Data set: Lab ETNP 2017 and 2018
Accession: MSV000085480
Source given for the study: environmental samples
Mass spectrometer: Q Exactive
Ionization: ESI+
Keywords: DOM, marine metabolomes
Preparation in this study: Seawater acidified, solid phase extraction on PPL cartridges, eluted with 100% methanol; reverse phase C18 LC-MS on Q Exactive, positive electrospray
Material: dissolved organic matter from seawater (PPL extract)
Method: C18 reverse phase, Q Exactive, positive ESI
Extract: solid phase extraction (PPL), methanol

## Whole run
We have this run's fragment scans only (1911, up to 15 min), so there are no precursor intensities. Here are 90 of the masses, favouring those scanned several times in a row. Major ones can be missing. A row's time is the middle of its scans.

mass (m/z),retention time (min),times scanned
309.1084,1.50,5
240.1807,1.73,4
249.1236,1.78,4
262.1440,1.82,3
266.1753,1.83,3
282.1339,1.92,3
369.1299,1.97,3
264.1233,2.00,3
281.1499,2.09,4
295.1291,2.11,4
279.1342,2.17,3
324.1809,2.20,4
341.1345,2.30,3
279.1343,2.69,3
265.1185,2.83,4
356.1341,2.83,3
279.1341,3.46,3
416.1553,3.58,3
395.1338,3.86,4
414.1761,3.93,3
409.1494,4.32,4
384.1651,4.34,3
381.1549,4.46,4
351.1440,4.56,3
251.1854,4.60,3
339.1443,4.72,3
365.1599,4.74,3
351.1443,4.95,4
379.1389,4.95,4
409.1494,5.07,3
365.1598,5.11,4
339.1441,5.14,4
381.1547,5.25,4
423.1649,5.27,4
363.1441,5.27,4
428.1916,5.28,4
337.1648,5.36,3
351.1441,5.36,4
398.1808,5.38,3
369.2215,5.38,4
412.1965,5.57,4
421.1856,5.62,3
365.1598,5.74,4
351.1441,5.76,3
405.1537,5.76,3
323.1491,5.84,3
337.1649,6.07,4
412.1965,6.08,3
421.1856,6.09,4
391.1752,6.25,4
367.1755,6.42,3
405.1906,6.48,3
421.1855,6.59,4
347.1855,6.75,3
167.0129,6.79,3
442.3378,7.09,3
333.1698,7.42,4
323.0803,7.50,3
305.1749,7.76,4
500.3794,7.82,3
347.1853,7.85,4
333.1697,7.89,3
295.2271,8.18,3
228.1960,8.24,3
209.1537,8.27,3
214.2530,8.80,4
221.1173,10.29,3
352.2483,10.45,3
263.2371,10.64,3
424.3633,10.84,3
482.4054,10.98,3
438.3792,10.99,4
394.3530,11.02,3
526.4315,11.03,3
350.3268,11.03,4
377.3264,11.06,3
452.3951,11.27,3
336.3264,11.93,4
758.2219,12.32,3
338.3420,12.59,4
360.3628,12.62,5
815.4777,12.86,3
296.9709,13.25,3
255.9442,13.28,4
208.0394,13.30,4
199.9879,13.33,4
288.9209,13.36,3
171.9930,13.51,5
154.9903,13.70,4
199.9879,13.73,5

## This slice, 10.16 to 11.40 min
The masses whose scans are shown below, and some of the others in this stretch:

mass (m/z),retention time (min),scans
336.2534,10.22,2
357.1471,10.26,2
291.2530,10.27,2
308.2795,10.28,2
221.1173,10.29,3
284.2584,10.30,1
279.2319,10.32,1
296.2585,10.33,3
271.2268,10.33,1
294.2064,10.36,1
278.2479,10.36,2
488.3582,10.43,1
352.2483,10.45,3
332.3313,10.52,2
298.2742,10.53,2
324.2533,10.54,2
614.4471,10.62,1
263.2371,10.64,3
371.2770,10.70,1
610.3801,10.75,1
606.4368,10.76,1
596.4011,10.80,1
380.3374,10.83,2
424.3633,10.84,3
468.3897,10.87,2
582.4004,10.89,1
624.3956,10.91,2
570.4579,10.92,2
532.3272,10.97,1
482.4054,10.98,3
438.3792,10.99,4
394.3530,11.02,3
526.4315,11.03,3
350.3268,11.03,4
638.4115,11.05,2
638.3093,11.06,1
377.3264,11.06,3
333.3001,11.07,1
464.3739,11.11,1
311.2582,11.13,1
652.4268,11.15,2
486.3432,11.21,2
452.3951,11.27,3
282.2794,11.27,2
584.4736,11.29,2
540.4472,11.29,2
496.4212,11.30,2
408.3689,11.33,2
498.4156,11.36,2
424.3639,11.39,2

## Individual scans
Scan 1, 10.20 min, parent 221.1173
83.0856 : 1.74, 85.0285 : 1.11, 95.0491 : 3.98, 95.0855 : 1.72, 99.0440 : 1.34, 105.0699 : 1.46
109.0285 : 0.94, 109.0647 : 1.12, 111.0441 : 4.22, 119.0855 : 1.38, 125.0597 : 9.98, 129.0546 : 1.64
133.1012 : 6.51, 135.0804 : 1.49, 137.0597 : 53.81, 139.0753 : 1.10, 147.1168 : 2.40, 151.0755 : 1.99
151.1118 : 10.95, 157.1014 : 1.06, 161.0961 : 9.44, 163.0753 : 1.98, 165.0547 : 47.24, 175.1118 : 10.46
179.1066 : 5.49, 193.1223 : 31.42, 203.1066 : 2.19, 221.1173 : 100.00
Peaks explained: 193.1223 C12H17O2+, 165.0547 C9H9O3+, 151.1118 C10H15O+, 137.0597 C8H9O2+. Composition C13H17O3+; not identified further.

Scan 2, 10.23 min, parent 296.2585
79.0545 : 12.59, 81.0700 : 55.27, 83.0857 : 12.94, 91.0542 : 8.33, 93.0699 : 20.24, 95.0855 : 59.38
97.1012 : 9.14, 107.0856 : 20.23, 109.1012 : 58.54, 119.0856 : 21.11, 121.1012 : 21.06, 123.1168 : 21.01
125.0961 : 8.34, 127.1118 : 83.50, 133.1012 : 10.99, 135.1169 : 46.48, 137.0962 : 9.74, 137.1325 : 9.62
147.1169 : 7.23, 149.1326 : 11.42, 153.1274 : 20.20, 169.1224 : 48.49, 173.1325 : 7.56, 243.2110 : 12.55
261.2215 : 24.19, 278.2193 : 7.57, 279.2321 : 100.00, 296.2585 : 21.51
Fragment formulas: 279.2321 C18H31O2+, 127.1118 C8H15O+, 95.0855 C7H11+. Composition C18H34NO2+; not identified further. Likely class: Fatty Acyls.

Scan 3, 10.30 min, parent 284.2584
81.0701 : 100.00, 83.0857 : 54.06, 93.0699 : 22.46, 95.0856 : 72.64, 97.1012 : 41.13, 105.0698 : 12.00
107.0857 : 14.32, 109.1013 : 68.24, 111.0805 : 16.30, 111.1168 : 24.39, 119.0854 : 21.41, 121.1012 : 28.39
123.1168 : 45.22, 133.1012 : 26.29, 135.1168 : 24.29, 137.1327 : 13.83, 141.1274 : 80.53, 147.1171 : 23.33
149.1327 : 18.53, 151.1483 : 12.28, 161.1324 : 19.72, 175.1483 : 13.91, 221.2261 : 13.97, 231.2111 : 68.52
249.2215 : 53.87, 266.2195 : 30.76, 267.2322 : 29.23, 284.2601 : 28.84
Composition C17H34NO2+; not identified further.

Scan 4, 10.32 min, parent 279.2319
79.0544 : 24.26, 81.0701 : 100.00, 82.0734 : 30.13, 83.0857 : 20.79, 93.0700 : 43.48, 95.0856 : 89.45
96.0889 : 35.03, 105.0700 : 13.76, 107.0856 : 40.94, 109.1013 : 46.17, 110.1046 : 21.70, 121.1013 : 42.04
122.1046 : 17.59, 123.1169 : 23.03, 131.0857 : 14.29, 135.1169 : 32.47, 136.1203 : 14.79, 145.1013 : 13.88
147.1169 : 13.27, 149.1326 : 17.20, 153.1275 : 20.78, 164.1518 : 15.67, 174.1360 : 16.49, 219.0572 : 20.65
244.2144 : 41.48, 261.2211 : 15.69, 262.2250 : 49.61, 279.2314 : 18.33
Peaks explained: 109.1013 C8H13+, 95.0856 C7H11+, 81.0701 C6H9+. Composition C18H31O2+; not identified further.

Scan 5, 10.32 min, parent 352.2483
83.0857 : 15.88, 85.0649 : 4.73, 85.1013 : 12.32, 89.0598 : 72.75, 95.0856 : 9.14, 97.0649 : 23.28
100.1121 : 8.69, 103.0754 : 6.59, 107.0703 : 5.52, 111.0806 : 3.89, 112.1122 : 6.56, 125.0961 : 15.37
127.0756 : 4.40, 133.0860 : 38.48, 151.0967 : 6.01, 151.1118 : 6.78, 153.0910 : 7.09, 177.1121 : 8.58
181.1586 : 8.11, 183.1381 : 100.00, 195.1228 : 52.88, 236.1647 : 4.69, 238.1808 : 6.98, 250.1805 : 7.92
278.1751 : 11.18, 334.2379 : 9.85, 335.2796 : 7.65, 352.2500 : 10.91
Assigned product ions: 183.1381 C11H19O2+, 125.0961 C8H13O+, 97.0649 C6H9O+, 83.0857 C6H11+. Ion C20H34NO4+, likely [M+H]+ of C20H33NO4; structure open.

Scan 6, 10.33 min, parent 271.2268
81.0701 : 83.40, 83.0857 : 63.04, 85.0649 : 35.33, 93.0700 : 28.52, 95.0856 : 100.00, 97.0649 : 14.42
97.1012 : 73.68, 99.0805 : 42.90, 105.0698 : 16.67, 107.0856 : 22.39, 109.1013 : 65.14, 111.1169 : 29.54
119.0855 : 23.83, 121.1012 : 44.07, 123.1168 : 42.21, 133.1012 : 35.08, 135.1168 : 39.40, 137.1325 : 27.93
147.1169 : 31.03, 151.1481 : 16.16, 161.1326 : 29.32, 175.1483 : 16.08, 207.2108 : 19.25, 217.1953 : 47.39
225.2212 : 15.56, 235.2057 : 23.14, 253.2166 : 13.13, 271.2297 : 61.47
Fragments: 109.1013 C8H13+, 97.1012 C7H13+, 95.0856 C7H11+, 81.0701 C6H9+. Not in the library, but it fragments like 12-Hydroxy lauric acid (O=C(O)CCCCCCCCCCCO) offset by +54.0470 = +C4H6. Likely C16H30O3, observed as [M+H]+. Treat the relationship as a lead only.

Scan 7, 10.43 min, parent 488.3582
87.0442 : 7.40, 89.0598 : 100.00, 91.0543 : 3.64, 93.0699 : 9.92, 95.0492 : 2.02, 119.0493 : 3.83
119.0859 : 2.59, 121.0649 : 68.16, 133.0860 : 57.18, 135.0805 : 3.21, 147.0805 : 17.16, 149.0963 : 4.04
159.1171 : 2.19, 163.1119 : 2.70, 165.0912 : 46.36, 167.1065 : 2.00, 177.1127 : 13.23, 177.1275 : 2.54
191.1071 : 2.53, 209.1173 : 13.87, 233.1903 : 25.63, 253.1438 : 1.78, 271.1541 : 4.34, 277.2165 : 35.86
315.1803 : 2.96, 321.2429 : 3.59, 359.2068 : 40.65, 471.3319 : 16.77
Assigned product ions: 359.2068 C18H31O7+, 233.1903 C16H25O+, 165.0912 C10H13O2+, 121.0649 C8H9O+. Composition C26H50NO7+; not identified further. Likely class: Benzene and substituted derivatives.

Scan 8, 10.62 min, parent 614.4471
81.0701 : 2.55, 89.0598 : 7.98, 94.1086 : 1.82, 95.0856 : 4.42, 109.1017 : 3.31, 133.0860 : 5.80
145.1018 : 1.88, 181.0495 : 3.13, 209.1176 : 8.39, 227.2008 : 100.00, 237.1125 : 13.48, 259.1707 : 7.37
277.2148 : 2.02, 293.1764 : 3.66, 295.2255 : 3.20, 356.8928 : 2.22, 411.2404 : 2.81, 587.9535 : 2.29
Peaks explained: 237.1125 C13H17O4+, 227.2008 C14H27O2+, 209.1176 C12H17O3+, 133.0860 C6H13O3+, 95.0856 C7H11+, 89.0598 C4H9O2+. Ion C30H64NO11+, likely [M+NH4]+ of C30H60O11; structure open. Likely class: Fatty Acyls.
Candidates for C30H60O11 [M+NH4]+, with the chance of each:
0.50 CCCCCCCCCCCC(=O)OCCOCCOCCOCCOCCOCCOCCOCCOCCO
0.50 not listed

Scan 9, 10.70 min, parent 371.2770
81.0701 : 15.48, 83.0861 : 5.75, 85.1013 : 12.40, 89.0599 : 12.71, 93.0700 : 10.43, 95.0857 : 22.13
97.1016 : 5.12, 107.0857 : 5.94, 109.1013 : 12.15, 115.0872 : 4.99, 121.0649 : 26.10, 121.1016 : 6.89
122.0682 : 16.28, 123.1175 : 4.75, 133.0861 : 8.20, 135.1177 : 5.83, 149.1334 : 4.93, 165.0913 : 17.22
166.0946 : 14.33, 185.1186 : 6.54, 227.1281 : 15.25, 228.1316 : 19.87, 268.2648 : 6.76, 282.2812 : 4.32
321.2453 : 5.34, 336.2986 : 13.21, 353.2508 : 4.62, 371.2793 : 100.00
Ion C19H40NaO5+, likely [M+Na]+ of C19H40O5; structure open. Likely class: Organooxygen compounds. This ion alone may not settle the call.

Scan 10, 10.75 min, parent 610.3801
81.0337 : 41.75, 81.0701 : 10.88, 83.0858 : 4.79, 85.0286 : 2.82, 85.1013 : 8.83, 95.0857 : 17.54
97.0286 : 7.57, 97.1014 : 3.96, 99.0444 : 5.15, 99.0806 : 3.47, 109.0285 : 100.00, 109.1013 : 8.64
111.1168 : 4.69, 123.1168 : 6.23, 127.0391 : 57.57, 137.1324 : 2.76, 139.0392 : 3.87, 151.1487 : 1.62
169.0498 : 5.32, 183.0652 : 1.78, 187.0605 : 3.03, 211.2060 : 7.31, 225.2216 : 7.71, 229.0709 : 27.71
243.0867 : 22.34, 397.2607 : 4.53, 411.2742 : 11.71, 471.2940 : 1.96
Ion C29H56NO12+, likely [M+NH4]+ of C29H52O12; structure open. Likely class: Saccharolipids.

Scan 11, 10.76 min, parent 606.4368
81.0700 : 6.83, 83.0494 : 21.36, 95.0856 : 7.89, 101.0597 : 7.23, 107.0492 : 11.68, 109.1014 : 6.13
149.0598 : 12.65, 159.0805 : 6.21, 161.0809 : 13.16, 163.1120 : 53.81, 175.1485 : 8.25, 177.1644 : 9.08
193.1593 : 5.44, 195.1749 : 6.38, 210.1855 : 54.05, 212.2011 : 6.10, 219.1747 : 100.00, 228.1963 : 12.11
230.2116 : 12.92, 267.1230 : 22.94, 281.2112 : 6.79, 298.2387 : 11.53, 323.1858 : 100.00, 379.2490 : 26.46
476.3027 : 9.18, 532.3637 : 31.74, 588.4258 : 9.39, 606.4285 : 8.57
Fragments: 323.1858 C18H27O5+, 219.1747 C15H23O+. Ion C35H60NO7+, likely [M+H]+ of C35H59NO7; structure open.

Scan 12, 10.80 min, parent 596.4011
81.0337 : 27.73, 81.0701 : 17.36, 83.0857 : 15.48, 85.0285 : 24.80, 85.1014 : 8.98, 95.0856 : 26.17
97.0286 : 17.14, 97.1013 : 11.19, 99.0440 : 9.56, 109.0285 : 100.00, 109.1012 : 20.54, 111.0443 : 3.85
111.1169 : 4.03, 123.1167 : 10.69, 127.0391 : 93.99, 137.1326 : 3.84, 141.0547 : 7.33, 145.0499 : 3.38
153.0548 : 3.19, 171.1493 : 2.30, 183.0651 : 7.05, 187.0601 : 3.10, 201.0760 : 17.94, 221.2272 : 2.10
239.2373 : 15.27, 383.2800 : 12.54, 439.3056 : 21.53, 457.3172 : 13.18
Assigned ions: 127.0391 C6H7O3+, 109.0285 C6H5O2+. Ion C29H58NO11+, likely [M+NH4]+ of C29H54O11; structure open. Likely class: Saccharolipids.

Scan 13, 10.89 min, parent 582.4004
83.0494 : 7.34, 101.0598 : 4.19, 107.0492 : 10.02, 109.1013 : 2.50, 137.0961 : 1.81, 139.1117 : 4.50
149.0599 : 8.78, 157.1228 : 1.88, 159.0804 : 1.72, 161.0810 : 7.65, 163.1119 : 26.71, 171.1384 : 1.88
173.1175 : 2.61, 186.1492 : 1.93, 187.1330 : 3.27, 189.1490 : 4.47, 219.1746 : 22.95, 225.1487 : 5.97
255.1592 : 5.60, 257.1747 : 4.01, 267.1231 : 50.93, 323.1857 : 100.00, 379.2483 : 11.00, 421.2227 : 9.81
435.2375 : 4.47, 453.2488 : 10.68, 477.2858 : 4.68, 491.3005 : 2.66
Assigned ions: 323.1857 C18H27O5+, 267.1231 C14H19O5+, 163.1119 C11H15O+. Ion C32H56NO8+, likely [M+NH4]+ of C32H52O8; structure open.

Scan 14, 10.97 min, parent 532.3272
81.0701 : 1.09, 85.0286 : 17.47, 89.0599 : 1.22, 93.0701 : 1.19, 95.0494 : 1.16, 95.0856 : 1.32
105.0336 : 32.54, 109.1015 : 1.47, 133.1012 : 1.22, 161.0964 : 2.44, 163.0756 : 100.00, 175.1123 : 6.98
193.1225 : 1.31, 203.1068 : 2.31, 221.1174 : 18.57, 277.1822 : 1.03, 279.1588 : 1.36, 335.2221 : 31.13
Assigned product ions: 335.2221 C20H31O4+, 221.1174 C13H17O3+, 163.0756 C10H11O2+, 105.0336 C7H5O+. Composition C30H46NO7+; not identified further.

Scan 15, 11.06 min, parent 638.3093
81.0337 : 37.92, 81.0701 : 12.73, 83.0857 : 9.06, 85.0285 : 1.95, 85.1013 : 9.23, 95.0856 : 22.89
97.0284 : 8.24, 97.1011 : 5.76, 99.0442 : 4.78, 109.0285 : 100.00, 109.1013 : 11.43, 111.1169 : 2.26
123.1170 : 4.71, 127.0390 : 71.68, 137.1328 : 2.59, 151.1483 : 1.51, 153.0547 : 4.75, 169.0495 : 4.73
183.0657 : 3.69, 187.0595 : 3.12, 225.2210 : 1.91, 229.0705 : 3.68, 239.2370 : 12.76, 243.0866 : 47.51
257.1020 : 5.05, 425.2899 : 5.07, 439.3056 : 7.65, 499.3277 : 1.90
[M+H]+ of C33H50O8P2; best candidate, uncertain: CC(C)(C)c1ccc(OP2(=O)OCC3(CO2)COP(=O)(Oc2ccc(C(C)(C)C)cc2C(C)(C)C)OC3)c(C(C)(C)C)c1. What was isolated is the M+1 isotope of that ion.

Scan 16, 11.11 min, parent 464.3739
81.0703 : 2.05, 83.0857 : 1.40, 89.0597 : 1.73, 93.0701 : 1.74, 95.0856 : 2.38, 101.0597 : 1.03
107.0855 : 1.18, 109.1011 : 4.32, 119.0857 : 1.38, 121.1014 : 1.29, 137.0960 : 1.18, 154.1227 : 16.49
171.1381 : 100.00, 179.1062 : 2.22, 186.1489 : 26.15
Peaks explained: 186.1489 C10H20NO2+, 171.1381 C10H19O2+, 154.1227 C9H16NO+, 109.1011 C8H13+. Tentative composition C28H50NO4+.

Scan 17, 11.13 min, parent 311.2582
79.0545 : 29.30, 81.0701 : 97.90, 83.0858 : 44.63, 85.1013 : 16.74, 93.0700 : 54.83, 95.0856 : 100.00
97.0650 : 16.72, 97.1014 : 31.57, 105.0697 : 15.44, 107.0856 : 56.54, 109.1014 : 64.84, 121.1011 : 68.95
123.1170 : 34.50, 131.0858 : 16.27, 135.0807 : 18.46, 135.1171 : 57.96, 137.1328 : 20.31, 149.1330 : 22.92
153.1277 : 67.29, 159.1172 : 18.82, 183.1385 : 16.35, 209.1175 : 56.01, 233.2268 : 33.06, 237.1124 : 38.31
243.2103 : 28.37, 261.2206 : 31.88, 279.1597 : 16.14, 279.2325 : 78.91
Fragments: 279.2325 C18H31O2+, 95.0856 C7H11+, 81.0701 C6H9+. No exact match. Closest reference: 8-hydroxy-8-(3-octyloxiran-2-yl)octanoic acid, CCCCCCCCC1OC1C(O)CCCCCCC(=O)O ([M+H-H2O]+ 297.2424), shifted by +14.0157 (+CH2). That gives C19H35O3+. The link is tentative.

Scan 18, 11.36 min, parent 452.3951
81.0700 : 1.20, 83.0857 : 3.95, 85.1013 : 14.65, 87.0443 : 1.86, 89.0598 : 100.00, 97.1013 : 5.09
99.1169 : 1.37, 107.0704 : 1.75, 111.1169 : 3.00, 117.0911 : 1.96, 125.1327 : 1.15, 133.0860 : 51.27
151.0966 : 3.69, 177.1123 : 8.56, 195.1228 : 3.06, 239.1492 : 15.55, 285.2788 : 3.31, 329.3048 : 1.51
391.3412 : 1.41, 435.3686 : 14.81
Assigned product ions: 435.3686 C24H51O6+, 239.1492 C10H23O6+, 97.1013 C7H13+, 85.1013 C6H13+. Likely CCCCCCCCCCCCCCOCCOCCOCCOCCOCCO or a close isomer (C24H50O6, [M+NH4]+). Likely class: Organooxygen compounds.

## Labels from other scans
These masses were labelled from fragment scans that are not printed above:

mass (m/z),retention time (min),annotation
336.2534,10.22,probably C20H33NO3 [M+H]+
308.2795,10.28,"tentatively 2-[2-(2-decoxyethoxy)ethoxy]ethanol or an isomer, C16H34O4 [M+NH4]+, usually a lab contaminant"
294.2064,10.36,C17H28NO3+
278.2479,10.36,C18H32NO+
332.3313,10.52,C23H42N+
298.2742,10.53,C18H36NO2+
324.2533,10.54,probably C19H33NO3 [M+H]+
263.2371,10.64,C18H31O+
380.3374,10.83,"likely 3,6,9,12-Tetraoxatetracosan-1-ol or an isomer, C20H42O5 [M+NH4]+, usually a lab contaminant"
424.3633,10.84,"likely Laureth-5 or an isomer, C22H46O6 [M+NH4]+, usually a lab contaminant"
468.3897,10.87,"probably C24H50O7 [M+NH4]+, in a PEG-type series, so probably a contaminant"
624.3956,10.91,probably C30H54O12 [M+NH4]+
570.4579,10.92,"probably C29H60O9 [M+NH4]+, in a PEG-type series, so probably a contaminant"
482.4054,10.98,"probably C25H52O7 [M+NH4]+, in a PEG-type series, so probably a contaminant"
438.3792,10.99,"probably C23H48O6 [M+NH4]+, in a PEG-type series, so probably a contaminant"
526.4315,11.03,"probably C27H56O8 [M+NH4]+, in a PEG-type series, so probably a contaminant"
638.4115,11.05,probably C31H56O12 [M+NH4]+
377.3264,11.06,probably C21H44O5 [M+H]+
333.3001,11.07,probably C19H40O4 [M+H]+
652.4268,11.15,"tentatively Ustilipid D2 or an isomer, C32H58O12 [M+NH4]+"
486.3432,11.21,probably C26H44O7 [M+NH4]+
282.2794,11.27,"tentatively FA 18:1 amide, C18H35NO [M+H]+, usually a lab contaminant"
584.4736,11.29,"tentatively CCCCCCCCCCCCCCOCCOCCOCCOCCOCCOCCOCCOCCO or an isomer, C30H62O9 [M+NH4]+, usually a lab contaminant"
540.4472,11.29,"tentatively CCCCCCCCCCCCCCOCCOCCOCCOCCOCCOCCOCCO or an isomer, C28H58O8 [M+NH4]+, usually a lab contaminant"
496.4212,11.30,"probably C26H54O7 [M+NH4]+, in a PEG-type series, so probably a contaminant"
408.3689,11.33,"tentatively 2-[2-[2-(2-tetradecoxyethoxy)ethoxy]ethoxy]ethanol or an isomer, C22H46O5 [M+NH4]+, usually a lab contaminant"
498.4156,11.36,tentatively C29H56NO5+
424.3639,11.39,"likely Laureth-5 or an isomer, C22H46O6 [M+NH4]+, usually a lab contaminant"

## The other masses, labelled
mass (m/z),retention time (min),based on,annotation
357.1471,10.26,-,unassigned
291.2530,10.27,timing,"probably [M+H]+ of the molecule that gives 308.2795 (tentatively 2-[2-(2-decoxyethoxy)ethoxy]ethanol or an isomer), usually a lab contaminant"
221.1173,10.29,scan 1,C13H17O3+
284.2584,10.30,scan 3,C17H34NO2+
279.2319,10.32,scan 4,C18H31O2+
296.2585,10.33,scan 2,C18H34NO2+
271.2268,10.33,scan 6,probably C16H30O3 [M+H]+
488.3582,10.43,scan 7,"C26H50NO7+, in a PEG-type series, so probably a contaminant"
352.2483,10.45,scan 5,probably C20H33NO4 [M+H]+
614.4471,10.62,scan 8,probably C30H60O11 [M+NH4]+
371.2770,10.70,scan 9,probably C19H40O5 [M+Na]+
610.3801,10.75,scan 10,probably C29H52O12 [M+NH4]+
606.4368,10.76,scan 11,probably C35H59NO7 [M+H]+
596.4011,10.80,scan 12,probably C29H54O11 [M+NH4]+
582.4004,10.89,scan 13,probably C32H52O8 [M+NH4]+
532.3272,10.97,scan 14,C30H46NO7+
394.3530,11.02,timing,probably [M+NH4]+ of the molecule that gives 377.3264 (C21H44O5)
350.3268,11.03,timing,probably [M+NH4]+ of the molecule that gives 333.3001 (C19H40O4)
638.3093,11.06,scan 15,perhaps an isotope peak of C33H51O8P2+
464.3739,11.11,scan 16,tentatively C28H50NO4+
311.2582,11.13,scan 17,C19H35O3+
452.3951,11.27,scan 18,"likely CCCCCCCCCCCCCCOCCOCCOCCOCCOCCO or an isomer, C24H50O6 [M+NH4]+, usually a lab contaminant"

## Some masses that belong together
- At 10.28 min, 2 masses probably come from one molecule, tentatively 2-[2-(2-decoxyethoxy)ethoxy]ethanol or an isomer (C16H34O4), usually a lab contaminant: 308.2795 [M+NH4]+ and 291.2530 [M+H]+.
- At 11.06 min, 2 masses probably come from one molecule, C21H44O5: 377.3264 [M+H]+ and 394.3530 [M+NH4]+.
- At 11.07 min, 2 masses probably come from one molecule, C19H40O4: 333.3001 [M+H]+ and 350.3268 [M+NH4]+.